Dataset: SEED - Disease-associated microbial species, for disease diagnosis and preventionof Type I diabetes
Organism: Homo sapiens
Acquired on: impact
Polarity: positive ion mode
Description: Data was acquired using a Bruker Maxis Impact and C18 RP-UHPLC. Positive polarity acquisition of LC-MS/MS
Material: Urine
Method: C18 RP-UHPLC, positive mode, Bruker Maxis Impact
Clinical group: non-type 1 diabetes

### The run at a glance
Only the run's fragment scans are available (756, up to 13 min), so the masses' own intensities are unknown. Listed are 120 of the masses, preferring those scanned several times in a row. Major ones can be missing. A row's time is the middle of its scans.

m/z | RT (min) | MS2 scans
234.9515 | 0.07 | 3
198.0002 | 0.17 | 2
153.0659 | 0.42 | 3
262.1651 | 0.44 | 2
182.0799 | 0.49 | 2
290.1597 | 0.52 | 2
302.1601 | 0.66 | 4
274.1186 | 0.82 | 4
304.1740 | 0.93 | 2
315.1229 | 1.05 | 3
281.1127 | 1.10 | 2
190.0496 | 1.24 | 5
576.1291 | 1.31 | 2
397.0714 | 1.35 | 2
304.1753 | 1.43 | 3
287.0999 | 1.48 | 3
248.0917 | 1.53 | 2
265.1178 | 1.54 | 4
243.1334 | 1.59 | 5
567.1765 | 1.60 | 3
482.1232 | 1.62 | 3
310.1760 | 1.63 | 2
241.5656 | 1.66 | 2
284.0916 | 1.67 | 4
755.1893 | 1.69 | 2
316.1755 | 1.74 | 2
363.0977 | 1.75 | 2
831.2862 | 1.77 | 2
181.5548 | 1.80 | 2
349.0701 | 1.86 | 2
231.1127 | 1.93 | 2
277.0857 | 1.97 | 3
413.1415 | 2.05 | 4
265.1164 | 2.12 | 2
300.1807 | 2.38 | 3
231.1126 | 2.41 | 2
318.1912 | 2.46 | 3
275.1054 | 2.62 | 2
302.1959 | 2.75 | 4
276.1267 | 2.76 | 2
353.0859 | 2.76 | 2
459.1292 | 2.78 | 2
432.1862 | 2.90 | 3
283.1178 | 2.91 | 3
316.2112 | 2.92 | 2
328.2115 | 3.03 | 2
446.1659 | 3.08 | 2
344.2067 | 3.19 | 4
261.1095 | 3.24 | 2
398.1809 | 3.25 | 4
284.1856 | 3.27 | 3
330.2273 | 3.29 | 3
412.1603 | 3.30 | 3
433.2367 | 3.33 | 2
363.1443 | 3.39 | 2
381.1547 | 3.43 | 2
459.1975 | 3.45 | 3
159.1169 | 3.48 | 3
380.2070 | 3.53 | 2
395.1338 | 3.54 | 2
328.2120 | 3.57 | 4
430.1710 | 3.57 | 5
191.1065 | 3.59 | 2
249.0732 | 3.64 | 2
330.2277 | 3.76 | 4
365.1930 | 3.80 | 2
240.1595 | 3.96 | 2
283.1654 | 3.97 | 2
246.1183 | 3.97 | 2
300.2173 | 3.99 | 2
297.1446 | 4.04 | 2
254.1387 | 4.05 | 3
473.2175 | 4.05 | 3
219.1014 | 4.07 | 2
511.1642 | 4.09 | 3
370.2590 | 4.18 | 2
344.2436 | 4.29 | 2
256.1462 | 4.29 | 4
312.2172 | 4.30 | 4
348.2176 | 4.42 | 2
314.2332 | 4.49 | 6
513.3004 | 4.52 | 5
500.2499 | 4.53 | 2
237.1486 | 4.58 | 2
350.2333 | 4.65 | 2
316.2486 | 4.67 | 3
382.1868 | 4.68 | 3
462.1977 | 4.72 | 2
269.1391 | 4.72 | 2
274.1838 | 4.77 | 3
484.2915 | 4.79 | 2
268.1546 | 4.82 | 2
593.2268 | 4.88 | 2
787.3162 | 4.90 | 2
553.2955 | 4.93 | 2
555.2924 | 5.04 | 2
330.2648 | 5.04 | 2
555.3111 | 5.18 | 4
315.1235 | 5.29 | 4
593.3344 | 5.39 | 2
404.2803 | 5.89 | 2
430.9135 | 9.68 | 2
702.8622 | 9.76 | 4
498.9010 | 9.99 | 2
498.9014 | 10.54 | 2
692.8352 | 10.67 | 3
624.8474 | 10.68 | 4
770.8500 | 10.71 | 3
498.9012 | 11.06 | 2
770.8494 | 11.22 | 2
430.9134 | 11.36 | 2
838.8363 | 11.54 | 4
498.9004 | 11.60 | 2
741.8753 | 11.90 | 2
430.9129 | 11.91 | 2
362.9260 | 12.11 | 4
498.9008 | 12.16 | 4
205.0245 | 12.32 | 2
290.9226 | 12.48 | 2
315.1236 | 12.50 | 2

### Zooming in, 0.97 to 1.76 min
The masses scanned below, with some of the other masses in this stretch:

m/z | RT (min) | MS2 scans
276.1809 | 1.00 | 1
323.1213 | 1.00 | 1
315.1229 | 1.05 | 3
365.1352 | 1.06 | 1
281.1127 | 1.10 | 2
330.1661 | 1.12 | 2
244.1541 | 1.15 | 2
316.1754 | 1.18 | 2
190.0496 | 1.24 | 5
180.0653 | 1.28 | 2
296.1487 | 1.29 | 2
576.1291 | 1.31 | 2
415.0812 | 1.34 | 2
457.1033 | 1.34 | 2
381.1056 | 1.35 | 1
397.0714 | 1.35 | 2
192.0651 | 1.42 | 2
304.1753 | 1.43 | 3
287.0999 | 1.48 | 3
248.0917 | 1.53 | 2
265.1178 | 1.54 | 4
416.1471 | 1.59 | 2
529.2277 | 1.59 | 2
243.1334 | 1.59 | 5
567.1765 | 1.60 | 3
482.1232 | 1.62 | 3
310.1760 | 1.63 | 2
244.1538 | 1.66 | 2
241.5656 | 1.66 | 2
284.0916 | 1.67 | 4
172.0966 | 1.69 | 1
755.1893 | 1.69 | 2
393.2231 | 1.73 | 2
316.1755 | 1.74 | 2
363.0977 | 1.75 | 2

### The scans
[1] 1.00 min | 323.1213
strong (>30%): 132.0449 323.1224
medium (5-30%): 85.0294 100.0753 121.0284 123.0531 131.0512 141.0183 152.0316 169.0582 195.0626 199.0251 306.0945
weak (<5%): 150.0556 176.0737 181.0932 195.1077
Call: C13H20N2NaO6+; most likely C13H20N2O6 as [M+Na]+. No structure assigned. A better scan would help confirm this.
Peak formulas, by exact mass:
  323.1224 = C13H20N2NaO6+ (precursor)
  306.0945 = C13H17NNaO6+ (NH3 lost)
  195.0626 = C8H12NaO4+
  169.0582 = C5H10N2NaO3+
  152.0316 = C5H7NNaO3+
  150.0556 = C8H8NO2+
  141.0183 = C6H5O4+
  132.0449 = C8H6NO+
  123.0531 = C4H8N2NaO+
  121.0284 = C7H5O2+
  100.0753 = C5H10NO+
  85.0294 = C4H5O2+

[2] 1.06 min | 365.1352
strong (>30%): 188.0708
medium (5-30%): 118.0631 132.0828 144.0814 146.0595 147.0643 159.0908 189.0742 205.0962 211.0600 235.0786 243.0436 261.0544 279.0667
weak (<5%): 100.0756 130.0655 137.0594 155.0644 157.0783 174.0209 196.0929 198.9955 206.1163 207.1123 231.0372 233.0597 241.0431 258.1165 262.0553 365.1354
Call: Tentative composition C20H22NaO5+. This ion alone may not settle the call. Some main peaks are unassigned, so the spectrum may be mixed.

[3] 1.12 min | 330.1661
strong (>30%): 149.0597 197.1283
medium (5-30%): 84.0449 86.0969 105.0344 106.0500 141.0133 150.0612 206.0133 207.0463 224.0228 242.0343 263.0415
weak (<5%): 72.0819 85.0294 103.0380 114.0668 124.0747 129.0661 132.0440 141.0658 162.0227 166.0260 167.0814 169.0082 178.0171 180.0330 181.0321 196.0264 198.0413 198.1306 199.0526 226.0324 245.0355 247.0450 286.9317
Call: Small ions: 106.0500 C3H8NO3+, 86.0969 C5H12N+, 84.0449 C4H6NO+. Commonly read as 86.0969 (leucine or isoleucine immonium), though other structures fit. No formula scored well. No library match.

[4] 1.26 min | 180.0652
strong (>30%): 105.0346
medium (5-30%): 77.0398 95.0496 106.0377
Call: Ion formula C9H10NO3+; adduct and structure open. A better scan would help confirm this.

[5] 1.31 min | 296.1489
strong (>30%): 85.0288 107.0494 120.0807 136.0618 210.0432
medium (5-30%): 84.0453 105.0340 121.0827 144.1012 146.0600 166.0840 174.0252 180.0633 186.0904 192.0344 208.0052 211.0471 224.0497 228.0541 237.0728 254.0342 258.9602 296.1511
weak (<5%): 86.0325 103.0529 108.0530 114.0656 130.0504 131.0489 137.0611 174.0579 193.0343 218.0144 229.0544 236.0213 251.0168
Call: Tentative composition C15H22NO5+.
Peak formulas, by exact mass:
  296.1511 = C15H22NO5+ (precursor)
  146.0600 = C9H8NO+
  144.1012 = C7H14NO2+
  131.0489 = C9H7O+
  120.0807 = C8H10N+
  107.0494 = C7H7O+
  105.0340 = C7H5O+
  85.0288 = C4H5O2+
  84.0453 = C4H6NO+

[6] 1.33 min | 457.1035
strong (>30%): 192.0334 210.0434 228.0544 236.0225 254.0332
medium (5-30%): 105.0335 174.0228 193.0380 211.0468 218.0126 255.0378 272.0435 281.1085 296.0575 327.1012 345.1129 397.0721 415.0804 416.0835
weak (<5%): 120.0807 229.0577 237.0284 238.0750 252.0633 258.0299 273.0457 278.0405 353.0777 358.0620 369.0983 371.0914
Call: Formula candidates: C20H22N2NaO7S+, score 0.10. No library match.

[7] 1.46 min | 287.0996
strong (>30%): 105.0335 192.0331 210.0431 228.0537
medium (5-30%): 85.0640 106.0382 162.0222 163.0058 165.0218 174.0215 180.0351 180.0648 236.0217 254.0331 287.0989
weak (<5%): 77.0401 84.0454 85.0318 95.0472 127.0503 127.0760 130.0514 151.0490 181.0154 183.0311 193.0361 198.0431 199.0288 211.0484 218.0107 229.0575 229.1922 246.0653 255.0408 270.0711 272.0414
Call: Best structure, with high confidence: Phenylacetylglutamine, NC(=O)CCC(NC(=O)Cc1ccccc1)C(=O)O (C13H16N2O4, [M+Na]+). Some main peaks are unassigned, so the spectrum may be mixed.

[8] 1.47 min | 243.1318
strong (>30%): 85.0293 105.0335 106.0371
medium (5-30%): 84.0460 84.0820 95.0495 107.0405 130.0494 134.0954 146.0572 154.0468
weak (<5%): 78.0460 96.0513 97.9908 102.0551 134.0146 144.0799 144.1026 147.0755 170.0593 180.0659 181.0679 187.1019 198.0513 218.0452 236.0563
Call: Small ions: 130.0494 C5H8NO3+. No formula scored well. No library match.

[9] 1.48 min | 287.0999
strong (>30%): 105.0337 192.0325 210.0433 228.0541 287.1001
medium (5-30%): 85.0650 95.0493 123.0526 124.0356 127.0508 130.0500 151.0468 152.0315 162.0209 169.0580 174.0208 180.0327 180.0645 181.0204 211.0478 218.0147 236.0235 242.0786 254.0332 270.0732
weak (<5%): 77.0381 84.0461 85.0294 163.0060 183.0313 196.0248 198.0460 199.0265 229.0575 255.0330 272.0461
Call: Best structure, with high confidence: Phenylacetylglutamine, NC(=O)CCC(NC(=O)Cc1ccccc1)C(=O)O (C13H16N2O4, [M+Na]+).

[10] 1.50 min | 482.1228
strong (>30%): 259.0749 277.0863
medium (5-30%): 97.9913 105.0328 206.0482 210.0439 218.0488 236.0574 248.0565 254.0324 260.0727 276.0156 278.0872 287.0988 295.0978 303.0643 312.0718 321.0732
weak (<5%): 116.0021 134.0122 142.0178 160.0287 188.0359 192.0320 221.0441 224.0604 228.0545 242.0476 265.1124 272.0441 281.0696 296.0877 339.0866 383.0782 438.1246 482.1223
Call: Formula candidates: C20H24N3O9S+, score 0.21. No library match.

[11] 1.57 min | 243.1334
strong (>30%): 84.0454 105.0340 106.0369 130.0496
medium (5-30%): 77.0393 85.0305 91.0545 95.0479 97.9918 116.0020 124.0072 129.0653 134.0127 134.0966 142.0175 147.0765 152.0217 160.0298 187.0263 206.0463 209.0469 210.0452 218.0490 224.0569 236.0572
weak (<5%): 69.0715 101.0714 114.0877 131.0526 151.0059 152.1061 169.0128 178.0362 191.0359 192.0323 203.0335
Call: C11H19N2O4+; most likely C11H18N2O4 as [M+H]+. No structure assigned. A better scan would help confirm this.
Peak formulas, by exact mass:
  152.1061 = C9H14NO+ (C2H5NO3 lost)
  147.0765 = C5H11N2O3+ (C6H8O lost)
  134.0966 = C9H12N+
  130.0496 = C5H8NO3+
  129.0653 = C5H9N2O2+
  105.0340 = C7H5O+
  101.0714 = C4H9N2O+
  91.0545 = C7H7+
  84.0454 = C4H6NO+
  77.0393 = C6H5+
Structure candidates for C11H18N2O4 [M+H]+, most likely first:
  16% 5-amino-2-(hex-2-enoylamino)-5-oxopentanoic acid, CCCC=CC(=O)NC(CCC(N)=O)C(=O)O (in silico)
  84% none of these

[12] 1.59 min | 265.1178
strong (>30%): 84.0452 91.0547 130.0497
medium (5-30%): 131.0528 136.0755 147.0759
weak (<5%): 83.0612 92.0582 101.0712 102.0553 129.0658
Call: Appears at about the same time as scan 7, and the two masses fit one molecule, C13H16N2O4, as [M+Na]+ there and [M+H]+ here. [M+H]+, C13H16N2O4, C(CC(NC(=O)Cc1ccccc1)C(=O)O)C(N)=O, Phenylacetylglutamine [level 2].
Peak formulas, by exact mass:
  147.0759 = C5H11N2O3+ (piece *NC(CCC(N)=O)C(=O)O)
  136.0755 = C8H10NO+ (piece *NC(=O)Cc1ccccc1)
  130.0497 = C5H8NO3+ (piece *C(CCC(N)=O)C(=O)O)
  129.0658 = C5H9N2O2+
  102.0553 = C4H8NO2+
  101.0712 = C4H9N2O+
  91.0547 = C7H7+ benzyl/tropylium
  84.0452 = C4H6NO+
  83.0612 = C4H7N2+

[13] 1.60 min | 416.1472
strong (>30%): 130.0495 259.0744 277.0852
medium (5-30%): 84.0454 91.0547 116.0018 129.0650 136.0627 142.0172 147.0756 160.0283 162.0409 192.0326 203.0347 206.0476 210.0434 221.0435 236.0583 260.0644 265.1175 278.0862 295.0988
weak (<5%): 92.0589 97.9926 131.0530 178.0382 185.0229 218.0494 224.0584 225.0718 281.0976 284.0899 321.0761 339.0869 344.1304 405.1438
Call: Small ions: 130.0495 C5H8NO3+, 129.0650 C5H9N2O2+, 91.0547 C7H7+. Commonly read as 91.0547 (benzyl or tropylium), though other structures fit. No formula scored well. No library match.

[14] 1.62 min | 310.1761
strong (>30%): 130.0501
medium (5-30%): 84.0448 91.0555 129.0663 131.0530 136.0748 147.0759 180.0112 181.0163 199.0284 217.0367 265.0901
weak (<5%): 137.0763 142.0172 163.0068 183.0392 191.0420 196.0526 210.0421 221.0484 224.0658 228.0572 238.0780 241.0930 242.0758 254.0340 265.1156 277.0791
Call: Tentative composition C15H24N3O4+.
Peak formulas, by exact mass:
  224.0658 = C9H10N3O4+ (C6H14 lost)
  147.0759 = C5H11N2O3+
  136.0748 = C8H10NO+
  130.0501 = C5H8NO3+
  129.0663 = C5H9N2O2+
  84.0448 = C4H6NO+

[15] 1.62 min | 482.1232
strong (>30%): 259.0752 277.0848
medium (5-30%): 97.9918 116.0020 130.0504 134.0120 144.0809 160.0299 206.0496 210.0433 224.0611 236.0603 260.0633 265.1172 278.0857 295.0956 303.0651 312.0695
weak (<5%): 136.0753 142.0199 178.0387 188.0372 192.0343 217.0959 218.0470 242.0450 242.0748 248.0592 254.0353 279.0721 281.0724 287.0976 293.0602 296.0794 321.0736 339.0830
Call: Small ions: 144.0809 C10H10N+, 130.0504 C5H8NO3+. No formula scored well. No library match.

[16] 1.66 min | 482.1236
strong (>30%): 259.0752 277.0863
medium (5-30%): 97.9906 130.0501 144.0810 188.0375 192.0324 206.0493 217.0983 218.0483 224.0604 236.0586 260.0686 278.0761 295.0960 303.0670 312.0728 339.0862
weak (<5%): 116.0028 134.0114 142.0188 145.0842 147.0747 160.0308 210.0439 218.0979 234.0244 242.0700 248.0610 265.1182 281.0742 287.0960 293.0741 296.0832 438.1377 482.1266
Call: Small ions: 144.0810 C10H10N+, 130.0501 C5H8NO3+. No formula scored well. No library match.

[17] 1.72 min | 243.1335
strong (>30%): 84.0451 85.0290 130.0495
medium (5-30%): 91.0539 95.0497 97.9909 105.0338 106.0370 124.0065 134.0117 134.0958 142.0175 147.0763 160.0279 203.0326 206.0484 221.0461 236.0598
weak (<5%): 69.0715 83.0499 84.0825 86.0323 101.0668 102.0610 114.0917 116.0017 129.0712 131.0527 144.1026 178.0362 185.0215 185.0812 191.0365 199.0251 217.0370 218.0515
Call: Tentative composition C11H19N2O4+.
Peak formulas, by exact mass:
  185.0812 = C9H13O4+ (C2H6N2 lost)
  147.0763 = C5H11N2O3+ (C6H8O lost)
  144.1026 = C7H14NO2+ (C4H5NO2 lost)
  134.0958 = C9H12N+
  130.0495 = C5H8NO3+
  114.0917 = C6H12NO+
  105.0338 = C7H5O+
  95.0497 = C6H7O+
  91.0539 = C7H7+
  85.0290 = C4H5O2+
  84.0451 = C4H6NO+
Structure candidates for C11H18N2O4 [M+H]+, most likely first:
  11% 5-amino-2-(hex-2-enoylamino)-5-oxopentanoic acid, CCCC=CC(=O)NC(CCC(N)=O)C(=O)O (in silico)
  89% none of these

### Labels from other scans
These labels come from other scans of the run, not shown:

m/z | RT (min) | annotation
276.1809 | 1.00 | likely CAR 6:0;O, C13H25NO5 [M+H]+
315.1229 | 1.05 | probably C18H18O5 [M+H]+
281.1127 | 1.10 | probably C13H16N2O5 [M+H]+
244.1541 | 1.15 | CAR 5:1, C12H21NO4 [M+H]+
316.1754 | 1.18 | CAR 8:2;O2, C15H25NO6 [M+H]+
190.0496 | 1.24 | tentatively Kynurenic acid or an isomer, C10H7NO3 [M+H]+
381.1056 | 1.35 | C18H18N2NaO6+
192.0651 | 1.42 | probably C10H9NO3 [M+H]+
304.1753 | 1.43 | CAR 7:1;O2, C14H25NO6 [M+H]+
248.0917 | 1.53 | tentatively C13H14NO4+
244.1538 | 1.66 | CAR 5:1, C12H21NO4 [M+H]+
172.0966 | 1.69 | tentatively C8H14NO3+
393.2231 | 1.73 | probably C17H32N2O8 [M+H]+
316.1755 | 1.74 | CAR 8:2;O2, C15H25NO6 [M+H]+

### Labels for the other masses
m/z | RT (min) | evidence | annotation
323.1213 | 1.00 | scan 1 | probably C13H20N2O6 [M+Na]+
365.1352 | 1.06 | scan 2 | tentatively C20H22NaO5+ (the spectrum may be mixed)
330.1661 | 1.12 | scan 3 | unknown
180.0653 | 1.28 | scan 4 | probably C9H10NO3+
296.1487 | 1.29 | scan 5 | tentatively C15H22NO5+
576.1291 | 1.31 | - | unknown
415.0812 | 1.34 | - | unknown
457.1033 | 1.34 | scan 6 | unknown
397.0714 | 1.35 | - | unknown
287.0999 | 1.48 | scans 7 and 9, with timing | probably [M+Na]+ of the molecule that gives 265.1178 (putatively Phenylacetylglutamine)
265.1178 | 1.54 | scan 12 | putatively Phenylacetylglutamine, C13H16N2O4 [M+H]+
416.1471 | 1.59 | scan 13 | unknown
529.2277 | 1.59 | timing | probably [2M+H]+ of the molecule that gives 265.1178 (putatively Phenylacetylglutamine)
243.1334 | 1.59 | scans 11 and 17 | probably C11H18N2O4 [M+H]+
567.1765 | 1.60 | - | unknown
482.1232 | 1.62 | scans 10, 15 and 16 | unknown
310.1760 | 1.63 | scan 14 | tentatively C15H24N3O4+
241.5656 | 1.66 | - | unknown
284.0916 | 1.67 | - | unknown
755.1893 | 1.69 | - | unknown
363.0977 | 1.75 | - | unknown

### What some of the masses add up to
- At 1.54 min, 3 masses probably come from one molecule, putatively Phenylacetylglutamine (C13H16N2O4): 265.1178 [M+H]+, 287.0999 [M+Na]+ and 529.2277 [2M+H]+.